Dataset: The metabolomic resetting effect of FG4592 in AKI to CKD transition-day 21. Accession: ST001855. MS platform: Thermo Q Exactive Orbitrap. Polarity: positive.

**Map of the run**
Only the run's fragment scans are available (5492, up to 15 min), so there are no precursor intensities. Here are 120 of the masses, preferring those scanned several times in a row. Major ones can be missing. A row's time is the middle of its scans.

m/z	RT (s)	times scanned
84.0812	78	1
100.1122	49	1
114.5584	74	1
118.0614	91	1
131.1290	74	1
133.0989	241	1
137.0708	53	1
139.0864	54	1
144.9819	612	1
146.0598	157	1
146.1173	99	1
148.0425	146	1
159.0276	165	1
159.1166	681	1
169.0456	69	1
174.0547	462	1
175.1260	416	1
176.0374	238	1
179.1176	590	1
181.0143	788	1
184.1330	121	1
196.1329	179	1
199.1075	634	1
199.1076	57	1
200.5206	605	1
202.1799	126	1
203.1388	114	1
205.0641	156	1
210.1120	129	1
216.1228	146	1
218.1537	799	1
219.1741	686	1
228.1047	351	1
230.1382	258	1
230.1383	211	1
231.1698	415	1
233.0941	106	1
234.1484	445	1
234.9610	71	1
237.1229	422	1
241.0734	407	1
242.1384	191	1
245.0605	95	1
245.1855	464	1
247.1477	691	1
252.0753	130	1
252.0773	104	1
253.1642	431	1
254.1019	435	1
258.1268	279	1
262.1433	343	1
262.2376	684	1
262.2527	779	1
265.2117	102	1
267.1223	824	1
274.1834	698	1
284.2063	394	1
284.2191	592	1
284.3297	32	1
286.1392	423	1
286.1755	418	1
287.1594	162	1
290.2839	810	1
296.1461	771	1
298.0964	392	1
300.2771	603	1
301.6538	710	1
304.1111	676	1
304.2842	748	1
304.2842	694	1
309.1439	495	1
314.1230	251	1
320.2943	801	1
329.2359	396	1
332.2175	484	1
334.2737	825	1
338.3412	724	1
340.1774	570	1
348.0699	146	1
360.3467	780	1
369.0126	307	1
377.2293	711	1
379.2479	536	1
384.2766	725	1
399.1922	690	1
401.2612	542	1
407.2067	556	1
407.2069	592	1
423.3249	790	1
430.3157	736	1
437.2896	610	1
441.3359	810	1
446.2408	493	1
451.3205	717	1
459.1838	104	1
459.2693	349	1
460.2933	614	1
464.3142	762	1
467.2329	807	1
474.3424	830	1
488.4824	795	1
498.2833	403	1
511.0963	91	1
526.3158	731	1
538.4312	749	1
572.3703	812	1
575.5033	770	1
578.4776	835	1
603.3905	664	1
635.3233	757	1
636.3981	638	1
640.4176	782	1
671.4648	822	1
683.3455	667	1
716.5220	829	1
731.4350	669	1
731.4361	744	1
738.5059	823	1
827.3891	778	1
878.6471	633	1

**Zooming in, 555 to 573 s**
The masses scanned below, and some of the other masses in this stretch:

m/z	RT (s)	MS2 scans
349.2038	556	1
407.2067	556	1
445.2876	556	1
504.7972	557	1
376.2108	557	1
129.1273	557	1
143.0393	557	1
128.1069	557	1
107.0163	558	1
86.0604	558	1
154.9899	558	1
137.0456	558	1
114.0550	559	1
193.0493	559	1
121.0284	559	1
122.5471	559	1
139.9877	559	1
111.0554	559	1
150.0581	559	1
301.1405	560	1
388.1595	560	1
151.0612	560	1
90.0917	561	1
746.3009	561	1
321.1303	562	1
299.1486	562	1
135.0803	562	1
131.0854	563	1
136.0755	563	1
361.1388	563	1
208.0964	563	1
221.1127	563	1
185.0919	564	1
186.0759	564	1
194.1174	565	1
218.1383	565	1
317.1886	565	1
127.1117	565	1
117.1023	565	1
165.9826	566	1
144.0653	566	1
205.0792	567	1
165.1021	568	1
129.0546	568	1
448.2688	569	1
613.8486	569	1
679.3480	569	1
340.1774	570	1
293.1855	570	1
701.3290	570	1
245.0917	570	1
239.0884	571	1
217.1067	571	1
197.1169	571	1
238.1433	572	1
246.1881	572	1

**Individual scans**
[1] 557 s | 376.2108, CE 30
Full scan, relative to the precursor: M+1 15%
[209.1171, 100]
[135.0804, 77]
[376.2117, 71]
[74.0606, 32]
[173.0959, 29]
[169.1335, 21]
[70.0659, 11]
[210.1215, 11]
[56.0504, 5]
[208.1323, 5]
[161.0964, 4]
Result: Likely CC(C)(c1ccc(OCC(O)CN)cc1)c1ccc(OCC(O)CO)cc1 (C21H29NO5, [M+H]+). Class: Benzene and substituted derivatives.
Peak assignments:
  376.2117 = precursor
  209.1171 = C12H17O3+ from *C(C)(C)c1ccc(OCC(O)CO)cc1
  173.0959 = C12H13O+
  135.0804 = C9H11O+
  74.0606 = C3H8NO+
  70.0659 = C4H8N+
  56.0504 = C3H6N+
Chance of each structure for C21H29NO5 [M+H]+:
  CC(C)(c1ccc(OCC(O)CN)cc1)c1ccc(OCC(O)CO)cc1 (0.81)
  not listed (0.19)

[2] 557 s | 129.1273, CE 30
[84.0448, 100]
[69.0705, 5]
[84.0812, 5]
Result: Tentative composition C8H17O+. Another ion of the same compound would help confirm this. Some main peaks are unassigned, so the spectrum may be mixed. The spectrum may be mixed.

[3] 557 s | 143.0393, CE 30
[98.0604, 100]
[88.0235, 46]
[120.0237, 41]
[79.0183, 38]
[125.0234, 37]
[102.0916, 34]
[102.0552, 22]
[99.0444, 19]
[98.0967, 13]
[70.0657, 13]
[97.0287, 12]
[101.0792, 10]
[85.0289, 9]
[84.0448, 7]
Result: Low-mass fragments fit 98.0604 C5H8NO+, 84.0448 C4H6NO+, 70.0657 C4H8N+. No formula scored well. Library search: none. The spectrum may be mixed.

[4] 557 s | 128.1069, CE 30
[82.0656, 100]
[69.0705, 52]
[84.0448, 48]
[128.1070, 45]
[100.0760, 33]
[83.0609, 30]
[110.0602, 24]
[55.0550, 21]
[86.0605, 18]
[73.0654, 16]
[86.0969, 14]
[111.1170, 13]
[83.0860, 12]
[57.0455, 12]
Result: C7H14NO+; most likely C7H13NO as [M+H]+. No structure assigned. The spectrum may be mixed.
Peak assignments:
  128.1070 = precursor
  100.0760 = C5H10NO+ (loss of C2H4)
  86.0969 = C5H12N+ (loss of C2H2O)
  86.0605 = C4H8NO+ (loss of C3H6)
  84.0448 = C4H6NO+ (loss of C3H8)
  83.0860 = C6H11+ (loss of CH3NO)
  82.0656 = C5H8N+ (loss of C2H6O)
  73.0654 = C4H9O+ (loss of C3H5N)
  69.0705 = C5H9+ (loss of C2H5NO)
  55.0550 = C4H7+ (loss of C3H7NO)

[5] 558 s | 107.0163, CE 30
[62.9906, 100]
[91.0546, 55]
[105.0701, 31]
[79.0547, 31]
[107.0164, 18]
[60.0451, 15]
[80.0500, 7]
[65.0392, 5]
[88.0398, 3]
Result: No formula scored well. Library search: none. The spectrum may be mixed.

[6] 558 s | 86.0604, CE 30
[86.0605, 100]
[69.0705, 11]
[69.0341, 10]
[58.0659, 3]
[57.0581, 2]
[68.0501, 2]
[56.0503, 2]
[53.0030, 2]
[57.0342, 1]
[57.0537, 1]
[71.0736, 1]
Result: C4H8NO+; most likely C4H7NO as [M+H]+. No structure assigned. The spectrum may be mixed.
Peak assignments:
  86.0605 = precursor
  69.0341 = C4H5O+ (loss of NH3)
  68.0501 = C4H6N+ (loss of H2O)
  58.0659 = C3H8N+ (loss of CO)
  57.0342 = C3H5O+ (loss of CH3N)
  56.0503 = C3H6N+ (loss of CH2O)
Chance of each structure:
  2-Pyrrolidinone, OC1=NCCC1 as [M+H]+ (0.12)
  gamma-Aminobutyric acid, NCCCC(=O)O as [M+H-H2O]+ (0.04)
  not listed (0.84)

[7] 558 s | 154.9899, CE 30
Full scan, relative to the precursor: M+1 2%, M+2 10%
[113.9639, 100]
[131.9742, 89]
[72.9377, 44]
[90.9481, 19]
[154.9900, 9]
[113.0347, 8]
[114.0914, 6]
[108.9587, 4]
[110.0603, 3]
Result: Likely inorganic or metal-containing ion.

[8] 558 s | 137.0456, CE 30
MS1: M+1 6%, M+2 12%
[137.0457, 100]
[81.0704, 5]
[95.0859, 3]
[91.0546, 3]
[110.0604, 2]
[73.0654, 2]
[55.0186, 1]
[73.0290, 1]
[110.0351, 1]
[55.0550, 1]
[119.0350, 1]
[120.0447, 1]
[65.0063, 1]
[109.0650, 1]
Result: The ion is C5H5N4O+.

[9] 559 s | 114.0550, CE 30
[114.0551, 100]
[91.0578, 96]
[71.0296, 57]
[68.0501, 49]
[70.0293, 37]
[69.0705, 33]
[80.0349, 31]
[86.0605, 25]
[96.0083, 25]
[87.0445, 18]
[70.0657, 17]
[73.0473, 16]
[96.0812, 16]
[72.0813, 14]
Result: C5H8NO2+; most likely C5H7NO2 as [M+H]+. No structure assigned. The spectrum may be mixed.

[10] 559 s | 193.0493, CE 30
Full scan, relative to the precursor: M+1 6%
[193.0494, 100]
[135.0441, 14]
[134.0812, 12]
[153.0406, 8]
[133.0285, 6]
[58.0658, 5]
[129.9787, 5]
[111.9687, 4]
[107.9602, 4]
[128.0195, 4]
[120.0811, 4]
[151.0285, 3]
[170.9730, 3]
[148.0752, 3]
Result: Neutral losses: C2H4O2 to 133.0285. Low-mass fragments fit 58.0658 C3H8N+. No formula scored well. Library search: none.

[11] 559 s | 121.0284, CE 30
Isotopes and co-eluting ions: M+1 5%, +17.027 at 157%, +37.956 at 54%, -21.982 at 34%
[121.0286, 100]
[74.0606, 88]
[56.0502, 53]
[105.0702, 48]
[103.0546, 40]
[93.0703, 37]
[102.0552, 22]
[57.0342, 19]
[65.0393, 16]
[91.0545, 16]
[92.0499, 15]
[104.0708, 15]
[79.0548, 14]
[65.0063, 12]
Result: Tentative composition C7H5O2+. The call may need more than this one scan.

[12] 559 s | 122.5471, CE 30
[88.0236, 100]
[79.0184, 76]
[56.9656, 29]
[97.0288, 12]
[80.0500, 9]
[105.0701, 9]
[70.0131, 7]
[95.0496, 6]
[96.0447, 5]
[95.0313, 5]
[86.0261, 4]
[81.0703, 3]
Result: No formula scored well. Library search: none. The spectrum may be mixed.

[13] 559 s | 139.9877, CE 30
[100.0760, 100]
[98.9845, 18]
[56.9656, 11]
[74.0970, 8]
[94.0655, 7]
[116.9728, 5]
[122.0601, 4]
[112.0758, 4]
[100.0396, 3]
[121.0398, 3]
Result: No formula scored well. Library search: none. The spectrum may be mixed.

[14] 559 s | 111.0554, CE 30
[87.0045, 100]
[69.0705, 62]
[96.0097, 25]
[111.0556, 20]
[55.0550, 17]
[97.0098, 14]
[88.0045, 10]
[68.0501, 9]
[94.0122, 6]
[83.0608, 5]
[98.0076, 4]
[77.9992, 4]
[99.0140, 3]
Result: Tentative composition C5H7N2O+. Another ion of the same compound would help confirm this. Some main peaks are unassigned, so the spectrum may be mixed. The spectrum may be mixed.

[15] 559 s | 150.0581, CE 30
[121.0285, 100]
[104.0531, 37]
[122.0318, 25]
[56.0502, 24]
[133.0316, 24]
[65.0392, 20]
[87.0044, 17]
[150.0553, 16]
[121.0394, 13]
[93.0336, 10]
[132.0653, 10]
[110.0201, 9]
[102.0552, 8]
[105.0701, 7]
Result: Neutral losses: CH2O2 to 104.0531. Low-mass fragments fit 102.0552 C4H8NO2+. No formula scored well. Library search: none. The spectrum may be mixed.

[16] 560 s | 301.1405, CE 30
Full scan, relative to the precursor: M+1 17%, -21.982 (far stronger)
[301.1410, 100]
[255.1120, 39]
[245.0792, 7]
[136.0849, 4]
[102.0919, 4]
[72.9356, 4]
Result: Tentative composition C16H22NaO4+. A better scan would help confirm this.

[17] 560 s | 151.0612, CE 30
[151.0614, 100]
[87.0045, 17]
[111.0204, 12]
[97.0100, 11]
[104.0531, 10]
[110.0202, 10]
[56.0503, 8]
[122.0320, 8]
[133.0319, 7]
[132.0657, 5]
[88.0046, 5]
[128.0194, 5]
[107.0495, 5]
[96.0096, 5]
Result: Tentative composition C5H12NO2S+. The selected precursor is its M+1 isotope peak. The spectrum may be mixed.

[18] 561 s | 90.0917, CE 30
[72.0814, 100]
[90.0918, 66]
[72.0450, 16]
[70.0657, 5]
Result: Likely Dimethylethanolamine, CN(C)CCO (C4H11NO, [M+H]+). Class: Organonitrogen compounds. The spectrum may be mixed.
Peak assignments:
  90.0918 = precursor
  72.0814 = C4H10N+ (loss of H2O)
Chance of each structure for C4H11NO [M+H]+:
  Dimethylethanolamine, CN(C)CCO (0.76)
  not listed (0.24)

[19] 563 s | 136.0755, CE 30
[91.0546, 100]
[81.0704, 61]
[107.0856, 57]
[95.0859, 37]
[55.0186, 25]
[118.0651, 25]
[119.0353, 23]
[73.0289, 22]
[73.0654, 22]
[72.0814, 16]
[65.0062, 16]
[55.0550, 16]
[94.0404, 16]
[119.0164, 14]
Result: The ion is C8H10NO+.
Peak assignments:
  118.0651 = C8H8N+ (loss of H2O)
  91.0546 = C7H7+ (loss of CH3NO)
  81.0704 = C6H9+ (loss of C2HNO)
  55.0550 = C4H7+ (loss of C4H3NO)
  55.0186 = C3H3O+ (loss of C5H7N)

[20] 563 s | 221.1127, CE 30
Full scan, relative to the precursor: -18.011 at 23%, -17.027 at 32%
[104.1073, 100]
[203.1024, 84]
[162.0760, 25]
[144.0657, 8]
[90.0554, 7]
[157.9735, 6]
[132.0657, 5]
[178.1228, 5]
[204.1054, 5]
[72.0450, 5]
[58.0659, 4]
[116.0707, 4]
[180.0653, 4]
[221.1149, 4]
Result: C8H17N2O5+; most likely C8H16N2O5 as [M+H]+. No structure assigned.
Peak assignments:
  221.1149 = precursor
  203.1024 = C8H15N2O4+ (loss of H2O)
  162.0760 = C6H12NO4+ (loss of C2H5NO)
  144.0657 = C6H10NO3+ (loss of C2H7NO2)
  132.0657 = C5H10NO3+ (loss of C3H7NO2)
  116.0707 = C5H10NO2+
  104.1073 = C5H14NO+
  90.0554 = C3H8NO2+
  72.0450 = C3H6NO+
  58.0659 = C3H8N+
Chance of each structure for C8H16N2O5 [M+H]+:
  5-amino-2-(2,3-dihydroxypropylamino)-5-oxopentanoic acid, NC(=O)CCC(NCC(O)CO)C(=O)O (0.08)
  CC(NC(CCC(N)=O)C(=O)O)C(O)O (0.06)
  not listed (0.86)

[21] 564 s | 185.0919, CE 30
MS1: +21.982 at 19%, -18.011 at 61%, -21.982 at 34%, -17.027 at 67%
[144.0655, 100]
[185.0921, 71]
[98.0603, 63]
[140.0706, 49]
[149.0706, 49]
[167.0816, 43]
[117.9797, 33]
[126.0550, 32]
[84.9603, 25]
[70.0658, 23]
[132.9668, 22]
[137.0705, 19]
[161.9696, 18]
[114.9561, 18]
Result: The ion is C8H13N2O3+.
Peak assignments:
  185.0921 = precursor
  167.0816 = C8H11N2O2+ (loss of H2O)
  149.0706 = C8H9N2O+ (loss of 2 H2O)
  144.0655 = C6H10NO3+ (loss of C2H3N)
  140.0706 = C7H10NO2+ (loss of CH3NO)
  137.0705 = C7H9N2O+ (loss of CH4O2)
  126.0550 = C6H8NO2+ (loss of C2H5NO)
  98.0603 = C5H8NO+ (loss of C3H5NO2)
  70.0658 = C4H8N+

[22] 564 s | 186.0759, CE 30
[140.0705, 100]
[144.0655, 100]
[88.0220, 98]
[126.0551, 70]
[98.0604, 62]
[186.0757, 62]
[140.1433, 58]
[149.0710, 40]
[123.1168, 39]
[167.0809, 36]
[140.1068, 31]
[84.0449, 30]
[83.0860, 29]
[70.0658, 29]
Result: The ion is C8H12NO4+.
Peak assignments:
  186.0757 = precursor
  144.0655 = C6H10NO3+ (loss of C2H2O)
  140.0705 = C7H10NO2+ (loss of CH2O2)
  126.0551 = C6H8NO2+ (loss of C2H4O2)
  98.0604 = C5H8NO+ (loss of C3H4O3)
  84.0449 = C4H6NO+
  83.0860 = C6H11+
  70.0658 = C4H8N+

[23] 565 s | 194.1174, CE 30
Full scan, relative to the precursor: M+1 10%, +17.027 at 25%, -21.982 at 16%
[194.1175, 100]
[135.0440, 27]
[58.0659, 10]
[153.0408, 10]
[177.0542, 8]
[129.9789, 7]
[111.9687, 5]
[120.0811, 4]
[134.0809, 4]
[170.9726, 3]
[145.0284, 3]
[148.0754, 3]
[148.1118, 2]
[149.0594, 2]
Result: The ion is C11H16NO2+.
Peak assignments:
  194.1175 = precursor
  149.0594 = C9H9O2+ (loss of C2H7N)
  148.1118 = C10H14N+ (loss of CH2O2)
  148.0754 = C9H10NO+ (loss of C2H6O)
  135.0440 = C8H7O2+ (loss of C3H9N)
  120.0811 = C8H10N+ (loss of C3H6O2)
  58.0659 = C3H8N+

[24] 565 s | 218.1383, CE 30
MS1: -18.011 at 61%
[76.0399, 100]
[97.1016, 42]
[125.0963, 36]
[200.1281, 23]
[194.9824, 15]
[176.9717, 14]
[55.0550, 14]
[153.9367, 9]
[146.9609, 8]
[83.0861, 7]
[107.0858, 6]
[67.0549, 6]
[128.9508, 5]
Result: The ion is C10H20NO4+. Class: Carboxylic acids and derivatives.
Peak assignments:
  200.1281 = C10H18NO3+ (loss of H2O)
  125.0963 = C8H13O+ (loss of C2H7NO3)
  107.0858 = C8H11+
  97.1016 = C7H13+
  83.0861 = C6H11+
  76.0399 = C2H6NO2+
  67.0549 = C5H7+
  55.0550 = C4H7+

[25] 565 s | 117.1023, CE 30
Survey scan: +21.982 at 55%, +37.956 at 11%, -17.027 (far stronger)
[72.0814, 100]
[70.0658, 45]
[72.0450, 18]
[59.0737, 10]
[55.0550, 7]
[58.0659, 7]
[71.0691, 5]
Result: The ion is C5H13N2O+.
Peak assignments:
  72.0814 = C4H10N+ (loss of CH3NO)
  72.0450 = C3H6NO+ (loss of C2H7N)
  70.0658 = C4H8N+ (loss of CH5NO)
  58.0659 = C3H8N+ (loss of C2H5NO)
  55.0550 = C4H7+ (loss of CH6N2O)

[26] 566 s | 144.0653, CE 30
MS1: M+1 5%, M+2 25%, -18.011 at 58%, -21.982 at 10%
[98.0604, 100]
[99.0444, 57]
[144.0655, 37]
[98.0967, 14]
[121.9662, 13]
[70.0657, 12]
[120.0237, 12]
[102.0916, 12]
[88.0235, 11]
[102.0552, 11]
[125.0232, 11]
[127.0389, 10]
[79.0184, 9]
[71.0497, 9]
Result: The ion is C6H10NO3+.
Peak assignments:
  144.0655 = precursor
  127.0389 = C6H7O3+ (loss of NH3)
  102.0552 = C4H8NO2+ (loss of C2H2O)
  99.0444 = C5H7O2+ (loss of CH3NO)
  98.0604 = C5H8NO+ (loss of CH2O2)
  79.0184 = C5H3O+
  71.0497 = C4H7O+ (loss of C2H3NO2)
  70.0657 = C4H8N+ (loss of C2H2O3)

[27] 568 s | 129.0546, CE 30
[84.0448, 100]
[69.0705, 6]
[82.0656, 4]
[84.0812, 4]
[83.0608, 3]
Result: The ion is C6H9O3+. Another ion of the same compound would help confirm this. Some main peaks are unassigned, so the spectrum may be mixed. The spectrum may be mixed.

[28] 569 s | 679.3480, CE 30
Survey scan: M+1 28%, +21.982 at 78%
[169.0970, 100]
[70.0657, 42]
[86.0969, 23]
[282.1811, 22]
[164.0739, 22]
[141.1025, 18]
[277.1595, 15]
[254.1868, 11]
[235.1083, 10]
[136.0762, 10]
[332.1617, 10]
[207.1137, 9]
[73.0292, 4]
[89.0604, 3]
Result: Tentative composition C32H51N6O8S+.
Peak assignments:
  282.1811 = C14H24N3O3+
  254.1868 = C13H24N3O2+
  235.1083 = C12H15N2O3+
  207.1137 = C11H15N2O2+
  169.0970 = C8H13N2O2+
  164.0739 = C6H14NO2S+
  141.1025 = C7H13N2O+
  136.0762 = C8H10NO+
  86.0969 = C5H12N+
  73.0292 = C3H5O2+
  70.0657 = C4H8N+

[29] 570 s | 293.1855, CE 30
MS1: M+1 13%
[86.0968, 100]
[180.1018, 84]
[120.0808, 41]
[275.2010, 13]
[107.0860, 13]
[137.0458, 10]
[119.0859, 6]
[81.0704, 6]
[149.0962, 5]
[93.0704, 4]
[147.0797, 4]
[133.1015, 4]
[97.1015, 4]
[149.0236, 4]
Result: [M+H]+ of C16H24N2O3; a weak lead is COC(=O)C(Cc1ccccc1)NC(=O)C(N)CC(C)C or something close to it. Class: Carboxylic acids and derivatives.
Peak assignments:
  180.1018 = C10H14NO2+
  149.0962 = C10H13O+
  120.0808 = C8H10N+
  119.0859 = C9H11+
  107.0860 = C8H11+
  93.0704 = C7H9+
  86.0968 = C5H12N+
  81.0704 = C6H9+

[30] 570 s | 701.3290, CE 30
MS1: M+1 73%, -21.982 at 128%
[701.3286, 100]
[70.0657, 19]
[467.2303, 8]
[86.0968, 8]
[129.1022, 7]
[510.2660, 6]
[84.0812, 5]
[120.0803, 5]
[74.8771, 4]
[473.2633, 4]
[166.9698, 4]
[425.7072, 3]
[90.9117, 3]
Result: Low-mass fragments fit 129.1022 C6H13N2O+, 86.0968 C5H12N+, 84.0812 C5H10N+, 70.0657 C4H8N+. Commonly read as 86.0968 (leucine or isoleucine immonium), 84.0812 (lysine or pipecolate immonium), 70.0657 (proline immonium), though other structures fit. No formula scored well. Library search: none.

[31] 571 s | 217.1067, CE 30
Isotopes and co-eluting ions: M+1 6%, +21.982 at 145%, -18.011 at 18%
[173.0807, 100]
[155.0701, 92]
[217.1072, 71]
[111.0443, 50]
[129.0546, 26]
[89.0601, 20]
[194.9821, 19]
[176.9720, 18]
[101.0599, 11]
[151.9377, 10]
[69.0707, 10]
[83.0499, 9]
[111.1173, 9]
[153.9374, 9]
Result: [M+H]+ of C10H16O5; best candidate, uncertain: Lactone G (AA-DEG), O=C1CCCCC(=O)OCCOCCO1.
Peak assignments:
  217.1072 = precursor
  173.0807 = C8H13O4+ (loss of C2H4O)
  155.0701 = C8H11O3+ (loss of C2H6O2)
  129.0546 = C6H9O3+ (loss of C4H8O2)
  111.1173 = C8H15+
  111.0443 = C6H7O2+
  101.0599 = C5H9O2+
  89.0601 = C4H9O2+
  83.0499 = C5H7O+
  69.0707 = C5H9+
Chance of each structure for C10H16O5 [M+H]+:
  Lactone G (AA-DEG), O=C1CCCCC(=O)OCCOCCO1 (0.60)
  not listed (0.40)

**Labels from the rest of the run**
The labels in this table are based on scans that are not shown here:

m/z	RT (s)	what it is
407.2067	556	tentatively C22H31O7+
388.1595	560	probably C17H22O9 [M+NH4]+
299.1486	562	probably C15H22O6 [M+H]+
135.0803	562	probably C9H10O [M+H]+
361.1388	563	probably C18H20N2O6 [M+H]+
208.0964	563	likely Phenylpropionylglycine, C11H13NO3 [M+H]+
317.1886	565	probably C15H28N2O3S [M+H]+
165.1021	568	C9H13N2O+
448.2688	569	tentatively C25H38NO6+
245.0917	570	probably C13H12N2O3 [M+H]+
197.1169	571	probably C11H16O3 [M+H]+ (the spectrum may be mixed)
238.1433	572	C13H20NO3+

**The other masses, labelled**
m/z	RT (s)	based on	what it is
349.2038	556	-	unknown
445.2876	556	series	probably a PEG-type polymer or detergent, one of a series with steps of C2H4O
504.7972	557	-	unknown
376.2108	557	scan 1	likely CC(C)(c1ccc(OCC(O)CN)cc1)c1ccc(OCC(O)CO)cc1, C21H29NO5 [M+H]+, usually a lab contaminant
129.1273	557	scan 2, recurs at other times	tentatively C8H17O+ (the spectrum may be mixed) (perhaps background, or a peak's tail)
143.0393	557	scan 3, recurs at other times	unknown (perhaps background, or a peak's tail)
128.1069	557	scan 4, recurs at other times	probably C7H13NO [M+H]+ (the spectrum may be mixed) (perhaps background, or a peak's tail)
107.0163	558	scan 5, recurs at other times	unknown (perhaps background, or a peak's tail)
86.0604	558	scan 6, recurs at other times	probably C4H7NO [M+H]+ (the spectrum may be mixed) (perhaps background, or a peak's tail)
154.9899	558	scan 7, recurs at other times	probably an inorganic or metal-containing ion (perhaps background, or a peak's tail)
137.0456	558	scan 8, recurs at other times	probably C5H5N4O+ (perhaps background, or a peak's tail)
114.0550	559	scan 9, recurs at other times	probably C5H7NO2 [M+H]+ (the spectrum may be mixed) (perhaps background, or a peak's tail)
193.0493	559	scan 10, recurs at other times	unknown (perhaps background, or a peak's tail)
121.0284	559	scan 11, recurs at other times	tentatively C7H5O2+ (perhaps background, or a peak's tail)
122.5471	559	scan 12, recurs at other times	unknown (perhaps background, or a peak's tail)
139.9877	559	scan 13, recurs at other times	unknown (perhaps background, or a peak's tail)
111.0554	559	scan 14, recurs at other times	tentatively C5H7N2O+ (the spectrum may be mixed) (perhaps background, or a peak's tail)
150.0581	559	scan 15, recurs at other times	unknown (perhaps background, or a peak's tail)
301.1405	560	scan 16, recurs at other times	tentatively C16H22NaO4+ (perhaps background, or a peak's tail)
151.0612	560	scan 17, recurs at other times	perhaps an isotope peak of C5H12NO2S+ (perhaps background, or a peak's tail)
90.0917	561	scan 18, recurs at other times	likely Dimethylethanolamine, C4H11NO [M+H]+ (the spectrum may be mixed) (perhaps background, or a peak's tail)
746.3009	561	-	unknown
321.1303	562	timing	probably [M+Na]+ of the molecule that gives 299.1486 (C15H22O6)
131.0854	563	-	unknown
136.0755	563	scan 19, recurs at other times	C8H10NO+ (perhaps background, or a peak's tail)
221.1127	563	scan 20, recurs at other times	probably C8H16N2O5 [M+H]+ (perhaps background, or a peak's tail)
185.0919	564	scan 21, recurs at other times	C8H13N2O3+ (perhaps background, or a peak's tail)
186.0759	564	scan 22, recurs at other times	C8H12NO4+ (perhaps background, or a peak's tail)
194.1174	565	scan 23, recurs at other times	C11H16NO2+ (perhaps background, or a peak's tail)
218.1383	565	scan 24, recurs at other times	C10H20NO4+ (perhaps background, or a peak's tail)
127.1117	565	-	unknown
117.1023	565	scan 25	C5H13N2O+
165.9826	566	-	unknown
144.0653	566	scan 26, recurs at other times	C6H10NO3+ (perhaps background, or a peak's tail)
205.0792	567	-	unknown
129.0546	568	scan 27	probably C6H9O3+ (the spectrum may be mixed)
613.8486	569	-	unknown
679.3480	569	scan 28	tentatively C32H51N6O8S+
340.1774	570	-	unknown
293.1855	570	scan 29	tentatively COC(=O)C(Cc1ccccc1)NC(=O)C(N)CC(C)C or an isomer, C16H24N2O3 [M+H]+
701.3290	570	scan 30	unknown
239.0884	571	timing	probably [M+Na]+ of the molecule that gives 217.1067 (tentatively Lactone G (AA-DEG)), usually a lab contaminant
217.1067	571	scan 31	tentatively Lactone G (AA-DEG), C10H16O5 [M+H]+, usually a lab contaminant
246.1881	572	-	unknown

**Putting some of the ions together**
- At 562 s, 2 masses probably come from one molecule, C15H22O6: 299.1486 [M+H]+ and 321.1303 [M+Na]+.
- At 571 s, 2 masses probably come from one molecule, tentatively Lactone G (AA-DEG) (C10H16O5), usually a lab contaminant: 217.1067 [M+H]+ and 239.0884 [M+Na]+.